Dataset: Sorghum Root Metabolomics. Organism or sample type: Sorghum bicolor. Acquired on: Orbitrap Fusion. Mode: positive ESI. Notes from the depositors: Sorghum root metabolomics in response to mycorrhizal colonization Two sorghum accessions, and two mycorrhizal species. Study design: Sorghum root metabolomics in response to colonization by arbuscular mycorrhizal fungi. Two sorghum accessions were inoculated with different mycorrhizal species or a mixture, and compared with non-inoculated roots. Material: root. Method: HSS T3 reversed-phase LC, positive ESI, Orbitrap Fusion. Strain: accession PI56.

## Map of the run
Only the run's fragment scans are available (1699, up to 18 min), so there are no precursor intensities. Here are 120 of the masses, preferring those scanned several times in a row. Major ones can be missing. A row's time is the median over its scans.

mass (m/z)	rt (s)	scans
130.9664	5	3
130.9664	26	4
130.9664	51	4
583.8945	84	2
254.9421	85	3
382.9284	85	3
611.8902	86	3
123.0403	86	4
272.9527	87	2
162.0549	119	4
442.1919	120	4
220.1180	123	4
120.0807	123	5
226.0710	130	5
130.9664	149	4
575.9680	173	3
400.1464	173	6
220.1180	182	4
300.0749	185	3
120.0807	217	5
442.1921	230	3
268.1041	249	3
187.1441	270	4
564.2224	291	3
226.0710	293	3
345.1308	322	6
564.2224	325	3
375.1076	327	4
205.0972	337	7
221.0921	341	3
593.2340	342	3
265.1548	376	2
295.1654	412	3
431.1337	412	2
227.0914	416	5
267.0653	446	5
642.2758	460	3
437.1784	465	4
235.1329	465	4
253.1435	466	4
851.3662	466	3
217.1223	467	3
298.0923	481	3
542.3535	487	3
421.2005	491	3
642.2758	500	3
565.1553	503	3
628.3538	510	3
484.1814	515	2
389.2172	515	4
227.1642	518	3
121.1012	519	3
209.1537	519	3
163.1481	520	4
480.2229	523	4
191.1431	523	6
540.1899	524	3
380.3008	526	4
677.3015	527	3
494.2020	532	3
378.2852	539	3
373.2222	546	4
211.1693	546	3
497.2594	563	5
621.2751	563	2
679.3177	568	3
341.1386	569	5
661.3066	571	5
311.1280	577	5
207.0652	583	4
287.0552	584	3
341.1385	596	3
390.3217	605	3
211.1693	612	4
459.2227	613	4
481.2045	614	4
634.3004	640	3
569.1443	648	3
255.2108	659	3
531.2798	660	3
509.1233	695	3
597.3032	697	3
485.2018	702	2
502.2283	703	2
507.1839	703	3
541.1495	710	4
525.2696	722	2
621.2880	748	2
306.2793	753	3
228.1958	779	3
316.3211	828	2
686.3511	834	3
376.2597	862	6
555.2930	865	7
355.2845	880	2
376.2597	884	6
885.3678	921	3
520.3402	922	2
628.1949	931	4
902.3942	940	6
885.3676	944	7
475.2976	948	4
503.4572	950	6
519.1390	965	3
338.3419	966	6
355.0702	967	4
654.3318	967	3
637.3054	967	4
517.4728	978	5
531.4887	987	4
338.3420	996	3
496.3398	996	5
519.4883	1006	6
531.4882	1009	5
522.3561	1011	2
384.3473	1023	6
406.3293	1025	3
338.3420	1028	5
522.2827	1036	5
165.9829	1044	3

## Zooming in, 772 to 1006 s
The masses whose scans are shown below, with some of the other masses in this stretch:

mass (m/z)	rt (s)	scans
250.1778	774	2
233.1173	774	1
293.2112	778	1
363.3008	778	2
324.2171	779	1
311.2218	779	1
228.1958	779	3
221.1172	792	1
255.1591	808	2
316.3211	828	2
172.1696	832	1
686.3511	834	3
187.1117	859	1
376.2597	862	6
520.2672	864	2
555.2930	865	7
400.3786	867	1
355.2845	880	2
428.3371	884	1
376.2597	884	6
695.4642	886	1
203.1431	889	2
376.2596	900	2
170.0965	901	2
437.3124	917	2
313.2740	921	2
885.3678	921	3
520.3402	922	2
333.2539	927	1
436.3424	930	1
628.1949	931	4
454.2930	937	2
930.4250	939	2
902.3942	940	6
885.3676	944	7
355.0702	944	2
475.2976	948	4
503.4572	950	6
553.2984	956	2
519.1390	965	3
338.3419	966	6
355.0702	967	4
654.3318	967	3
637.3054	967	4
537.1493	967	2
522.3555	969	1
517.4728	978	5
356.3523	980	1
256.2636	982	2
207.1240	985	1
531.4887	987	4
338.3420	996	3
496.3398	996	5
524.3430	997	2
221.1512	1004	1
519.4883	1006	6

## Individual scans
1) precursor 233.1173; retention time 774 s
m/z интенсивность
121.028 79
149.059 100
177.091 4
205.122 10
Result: The ion is C14H17O3+. Class: Organooxygen compounds.
Peak assignments:
205.122 C13H17O2+
177.091 C11H13O2+
149.059 C9H9O2+
121.028 C7H5O2+

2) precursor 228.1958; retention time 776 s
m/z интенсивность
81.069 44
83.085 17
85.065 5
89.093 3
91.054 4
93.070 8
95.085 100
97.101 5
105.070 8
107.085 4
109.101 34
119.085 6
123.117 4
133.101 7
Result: The ion is C13H26NO2+.
Peak assignments:
133.101 C10H13+
123.117 C9H15+
119.085 C9H11+
109.101 C8H13+
105.070 C8H9+
97.101 C7H13+
95.085 C7H11+
93.070 C7H9+
91.054 C7H7+
85.065 C5H9O+
83.085 C6H11+
81.069 C6H9+

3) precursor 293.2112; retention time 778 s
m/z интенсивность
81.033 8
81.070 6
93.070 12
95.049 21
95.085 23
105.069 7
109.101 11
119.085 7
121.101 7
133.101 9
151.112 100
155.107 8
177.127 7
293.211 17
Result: The ion is C18H29O3+.
Peak assignments:
293.211 precursor
177.127 C12H17O+
155.107 C9H15O2+
151.112 C10H15O+
133.101 C10H13+
121.101 C9H13+
119.085 C9H11+
109.101 C8H13+
105.069 C8H9+
95.085 C7H11+
95.049 C6H7O+
93.070 C7H9+
81.070 C6H9+
81.033 C5H5O+

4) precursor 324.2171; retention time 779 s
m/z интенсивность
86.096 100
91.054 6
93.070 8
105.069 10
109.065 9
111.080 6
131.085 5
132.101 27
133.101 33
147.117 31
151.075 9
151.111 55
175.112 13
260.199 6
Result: Level 3: C18H29NO4 | [M+H]+ | JA-L-Ile or isomer | CCC=CCC1C(=O)CCC1CC(=O)NC(C(=O)O)C(C)CC. Class: Organic acids and derivatives / Carboxylic acids and derivatives.
Peak assignments:
260.199 C17H26NO+
175.112 C12H15O+
151.111 C10H15O+
147.117 C11H15+
133.101 C10H13+
132.101 C6H14NO2+
131.085 C10H11+
111.080 C7H11O+
109.065 C7H9O+
105.069 C8H9+
93.070 C7H9+
91.054 C7H7+
86.096 C5H12N+

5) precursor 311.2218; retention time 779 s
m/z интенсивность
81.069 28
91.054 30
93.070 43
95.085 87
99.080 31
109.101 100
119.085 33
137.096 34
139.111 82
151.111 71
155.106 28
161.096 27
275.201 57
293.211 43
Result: The ion is C18H31O4+.
Peak assignments:
293.211 C18H29O3+
275.201 C18H27O2+
161.096 C11H13O+
155.106 C9H15O2+
151.111 C10H15O+
139.111 C9H15O+
137.096 C9H13O+
119.085 C9H11+
109.101 C8H13+
99.080 C6H11O+
95.085 C7H11+
93.070 C7H9+
91.054 C7H7+
81.069 C6H9+

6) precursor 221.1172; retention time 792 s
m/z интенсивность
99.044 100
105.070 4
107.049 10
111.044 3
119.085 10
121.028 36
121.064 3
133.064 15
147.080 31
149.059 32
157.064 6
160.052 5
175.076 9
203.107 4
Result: The ion is C13H17O3+.
Peak assignments:
175.076 C11H11O2+
157.064 C11H9O+
149.059 C9H9O2+
147.080 C10H11O+
133.064 C9H9O+
121.028 C7H5O2+
119.085 C9H11+
107.049 C7H7O+
99.044 C5H7O2+

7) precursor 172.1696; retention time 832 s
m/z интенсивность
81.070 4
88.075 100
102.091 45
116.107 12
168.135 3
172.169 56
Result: Ion C10H22NO+, likely [M+H]+ of C10H21NO; structure open.
Peak assignments:
172.169 precursor
116.107 C6H14NO+
102.091 C5H12NO+
88.075 C4H10NO+
81.070 C6H9+
Candidates for C10H21NO [M+H]+, with the chance of each:
0.20 Decanamide, CCCCCCCCCC(N)=O
0.80 not listed

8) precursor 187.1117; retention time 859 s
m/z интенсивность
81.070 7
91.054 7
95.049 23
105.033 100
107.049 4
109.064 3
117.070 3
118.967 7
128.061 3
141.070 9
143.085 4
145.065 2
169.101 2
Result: The ion is C13H15O+.
Peak assignments:
141.070 C11H9+
105.033 C7H5O+
95.049 C6H7O+
91.054 C7H7+
81.070 C6H9+

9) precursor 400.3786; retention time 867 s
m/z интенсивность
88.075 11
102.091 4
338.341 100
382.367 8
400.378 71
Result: Ion C24H50NO3+, likely [M+H]+ of C24H49NO3; structure open.
Peak assignments:
400.378 precursor
382.367 C24H48NO2+
338.341 C22H44NO+
102.091 C5H12NO+
88.075 C4H10NO+
Candidates for C24H49NO3 [M+H]+, with the chance of each:
0.46 CCCCCCCCC=CCCCCCCCCN(CCO)CCOCCO
0.54 not listed

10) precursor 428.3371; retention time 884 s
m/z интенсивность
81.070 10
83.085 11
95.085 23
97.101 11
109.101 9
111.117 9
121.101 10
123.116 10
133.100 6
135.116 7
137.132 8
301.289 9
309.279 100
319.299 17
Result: The ion is C24H46NO5+.
Peak assignments:
319.299 C22H39O+
309.279 C20H37O2+
137.132 C10H17+
135.116 C10H15+
133.100 C10H13+
123.116 C9H15+
121.101 C9H13+
111.117 C8H15+
109.101 C8H13+
97.101 C7H13+
95.085 C7H11+
83.085 C6H11+
81.070 C6H9+

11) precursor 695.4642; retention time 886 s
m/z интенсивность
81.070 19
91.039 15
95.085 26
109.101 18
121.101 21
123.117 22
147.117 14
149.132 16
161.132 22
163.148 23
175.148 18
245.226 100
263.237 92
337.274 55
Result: Probably PA 36:5, C39H67O8P, as [M+H]+.
Peak assignments:
263.237 C18H31O+
245.226 C18H29+
175.148 C13H19+
163.148 C12H19+
161.132 C12H17+
149.132 C11H17+
147.117 C11H15+
123.117 C9H15+
121.101 C9H13+
109.101 C8H13+
95.085 C7H11+
91.039 C3H7O3+
81.070 C6H9+

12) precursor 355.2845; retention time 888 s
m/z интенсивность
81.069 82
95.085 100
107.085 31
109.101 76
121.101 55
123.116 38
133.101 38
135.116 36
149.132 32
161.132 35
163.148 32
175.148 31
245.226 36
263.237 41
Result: Ion C21H39O4+, likely [M+H]+ of C21H38O4; structure open.
Peak assignments:
263.237 C18H31O+
245.226 C18H29+
175.148 C13H19+
163.148 C12H19+
161.132 C12H17+
149.132 C11H17+
135.116 C10H15+
133.101 C10H13+
123.116 C9H15+
121.101 C9H13+
109.101 C8H13+
107.085 C8H11+
95.085 C7H11+
81.069 C6H9+

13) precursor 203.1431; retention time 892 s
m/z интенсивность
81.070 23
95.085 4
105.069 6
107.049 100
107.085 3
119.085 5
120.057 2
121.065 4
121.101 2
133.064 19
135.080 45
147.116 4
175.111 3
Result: The ion is C14H19O+.
Peak assignments:
135.080 C9H11O+
133.064 C9H9O+
119.085 C9H11+
107.049 C7H7O+
105.069 C8H9+
81.070 C6H9+

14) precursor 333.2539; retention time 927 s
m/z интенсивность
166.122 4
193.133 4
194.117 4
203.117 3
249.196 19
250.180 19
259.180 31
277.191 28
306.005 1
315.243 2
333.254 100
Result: Ion C20H33N2O2+, likely [M+H]+ of C20H32N2O2; structure open. Class: Benzene and substituted derivatives.
Peak assignments:
333.254 precursor
277.191 C16H25N2O2+
259.180 C16H23N2O+
250.180 C15H24NO2+
249.196 C15H25N2O+
203.117 C12H15N2O+
194.117 C11H16NO2+
193.133 C11H17N2O+
166.122 C10H16NO+
Candidates for C20H32N2O2 [M+H]+, with the chance of each:
0.20 CC(C)(C)C(=O)Nc1cc(NC(=O)C(C)(C)C)cc(C(C)(C)C)c1 (in silico)
0.80 not listed

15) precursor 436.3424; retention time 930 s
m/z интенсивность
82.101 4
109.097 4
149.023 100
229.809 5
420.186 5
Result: The ion is C26H46NO4+. Class: Benzene and substituted derivatives.
Peak assignments:
149.023 C8H5O3+

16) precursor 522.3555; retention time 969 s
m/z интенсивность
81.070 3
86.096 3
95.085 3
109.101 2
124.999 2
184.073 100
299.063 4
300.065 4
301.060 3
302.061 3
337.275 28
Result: The ion is C26H53NO7P+. Class: Glycerophospholipids.
Peak assignments:
337.275 C24H35N+•
184.073 C5H15NO4P+

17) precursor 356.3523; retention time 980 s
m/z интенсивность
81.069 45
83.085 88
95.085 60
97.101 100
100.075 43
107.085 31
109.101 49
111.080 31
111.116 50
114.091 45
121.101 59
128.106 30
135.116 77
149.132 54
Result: Ion C22H46NO2+, likely [M+H]+ of C22H45NO2; structure open. Class: Fatty Acyls.
Peak assignments:
149.132 C11H17+
135.116 C10H15+
128.106 C7H14NO+
121.101 C9H13+
114.091 C6H12NO+
111.116 C8H15+
111.080 C7H11O+
109.101 C8H13+
107.085 C8H11+
100.075 C5H10NO+
97.101 C7H13+
95.085 C7H11+
83.085 C6H11+
81.069 C6H9+

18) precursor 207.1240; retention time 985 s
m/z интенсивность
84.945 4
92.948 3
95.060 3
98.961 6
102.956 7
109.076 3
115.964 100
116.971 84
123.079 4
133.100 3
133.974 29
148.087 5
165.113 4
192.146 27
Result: Best ion formula, uncertain: C10H15N4O+. This spectrum alone may not be enough to confirm it. Some main peaks are unassigned, so the spectrum may be mixed.

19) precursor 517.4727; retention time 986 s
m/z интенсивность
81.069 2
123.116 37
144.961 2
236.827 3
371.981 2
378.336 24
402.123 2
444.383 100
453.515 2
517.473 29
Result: Best formula C33H60N2O2 as [M+H]+; not identified further.
Peak assignments:
517.473 precursor
444.383 C29H50NO2+
378.336 C24H44NO2+
123.116 C9H15+

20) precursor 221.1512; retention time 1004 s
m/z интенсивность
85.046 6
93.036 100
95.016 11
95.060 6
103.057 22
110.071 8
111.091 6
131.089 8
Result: Small ions: 110.071 C5H8N3+.

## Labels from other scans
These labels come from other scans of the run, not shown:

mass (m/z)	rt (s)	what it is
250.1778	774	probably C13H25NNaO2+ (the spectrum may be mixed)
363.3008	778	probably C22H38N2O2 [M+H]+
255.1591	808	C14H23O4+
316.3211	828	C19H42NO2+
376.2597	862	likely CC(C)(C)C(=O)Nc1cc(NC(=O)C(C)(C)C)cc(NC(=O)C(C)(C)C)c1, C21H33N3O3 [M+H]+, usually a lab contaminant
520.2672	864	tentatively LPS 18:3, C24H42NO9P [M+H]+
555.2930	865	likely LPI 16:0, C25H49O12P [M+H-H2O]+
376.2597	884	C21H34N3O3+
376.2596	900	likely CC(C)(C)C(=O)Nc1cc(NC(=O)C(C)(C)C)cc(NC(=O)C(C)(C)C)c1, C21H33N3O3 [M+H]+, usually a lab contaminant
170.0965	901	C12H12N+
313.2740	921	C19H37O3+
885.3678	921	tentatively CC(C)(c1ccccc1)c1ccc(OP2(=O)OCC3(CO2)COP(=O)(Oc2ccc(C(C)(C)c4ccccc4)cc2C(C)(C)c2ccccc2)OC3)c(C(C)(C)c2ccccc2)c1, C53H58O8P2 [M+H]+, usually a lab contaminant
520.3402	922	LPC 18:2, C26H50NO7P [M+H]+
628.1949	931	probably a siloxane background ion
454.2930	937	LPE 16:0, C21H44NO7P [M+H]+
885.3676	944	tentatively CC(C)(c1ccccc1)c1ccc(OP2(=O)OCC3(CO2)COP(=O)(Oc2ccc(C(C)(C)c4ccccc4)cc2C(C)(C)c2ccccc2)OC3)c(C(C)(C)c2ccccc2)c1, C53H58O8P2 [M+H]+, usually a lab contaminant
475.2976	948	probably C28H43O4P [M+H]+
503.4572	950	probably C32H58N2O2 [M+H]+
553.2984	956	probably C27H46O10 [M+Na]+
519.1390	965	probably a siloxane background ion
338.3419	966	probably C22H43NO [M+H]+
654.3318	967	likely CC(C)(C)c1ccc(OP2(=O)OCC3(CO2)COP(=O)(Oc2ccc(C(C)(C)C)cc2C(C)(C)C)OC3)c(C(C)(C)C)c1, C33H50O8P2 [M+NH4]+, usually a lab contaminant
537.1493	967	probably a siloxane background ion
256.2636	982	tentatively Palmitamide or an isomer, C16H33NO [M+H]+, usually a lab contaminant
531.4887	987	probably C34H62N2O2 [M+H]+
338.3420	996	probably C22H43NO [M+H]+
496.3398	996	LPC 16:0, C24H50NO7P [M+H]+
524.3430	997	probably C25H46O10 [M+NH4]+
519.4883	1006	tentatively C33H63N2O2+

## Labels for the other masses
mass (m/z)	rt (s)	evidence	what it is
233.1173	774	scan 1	C14H17O3+
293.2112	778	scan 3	C18H29O3+
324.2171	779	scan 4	tentatively JA-L-Ile or an isomer, C18H29NO4 [M+H]+
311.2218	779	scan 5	C18H31O4+
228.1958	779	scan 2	C13H26NO2+
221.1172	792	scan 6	C13H17O3+
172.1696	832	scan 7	probably C10H21NO [M+H]+
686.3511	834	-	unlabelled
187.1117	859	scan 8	C13H15O+
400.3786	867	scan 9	probably C24H49NO3 [M+H]+
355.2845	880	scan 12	probably C21H38O4 [M+H]+
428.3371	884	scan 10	C24H46NO5+
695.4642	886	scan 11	likely PA 36:5, C39H67O8P [M+H]+
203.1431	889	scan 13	C14H19O+
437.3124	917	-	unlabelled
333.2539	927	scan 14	probably C20H32N2O2 [M+H]+
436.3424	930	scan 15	C26H46NO4+
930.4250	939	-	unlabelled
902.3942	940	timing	probably [M+NH4]+ of the molecule that gives 885.3676 (C53H58O8P2), usually a lab contaminant
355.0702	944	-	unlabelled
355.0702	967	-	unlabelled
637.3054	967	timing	probably [M+H]+ of the molecule that gives 654.3318 (C33H50O8P2), usually a lab contaminant
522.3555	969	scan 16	C26H53NO7P+
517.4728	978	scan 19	probably C33H60N2O2 [M+H]+
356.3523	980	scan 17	probably C22H45NO2 [M+H]+
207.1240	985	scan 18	tentatively C10H15N4O+ (the spectrum may be mixed)
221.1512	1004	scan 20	unlabelled

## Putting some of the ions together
- At 944 s, 2 masses probably come from one molecule, tentatively CC(C)(c1ccccc1)c1ccc(OP2(=O)OCC3(CO2)COP(=O)(Oc2ccc(C(C)(C)c4ccccc4)cc2C(C)(C)c2ccccc2)OC3)c(C(C)(C)c2ccccc2)c1 (C53H58O8P2), usually a lab contaminant: 885.3676 [M+H]+ and 902.3942 [M+NH4]+.
- At 967 s, 2 masses probably come from one molecule, likely CC(C)(C)c1ccc(OP2(=O)OCC3(CO2)COP(=O)(Oc2ccc(C(C)(C)C)cc2C(C)(C)C)OC3)c(C(C)(C)C)c1 (C33H50O8P2), usually a lab contaminant: 654.3318 [M+NH4]+ and 637.3054 [M+H]+.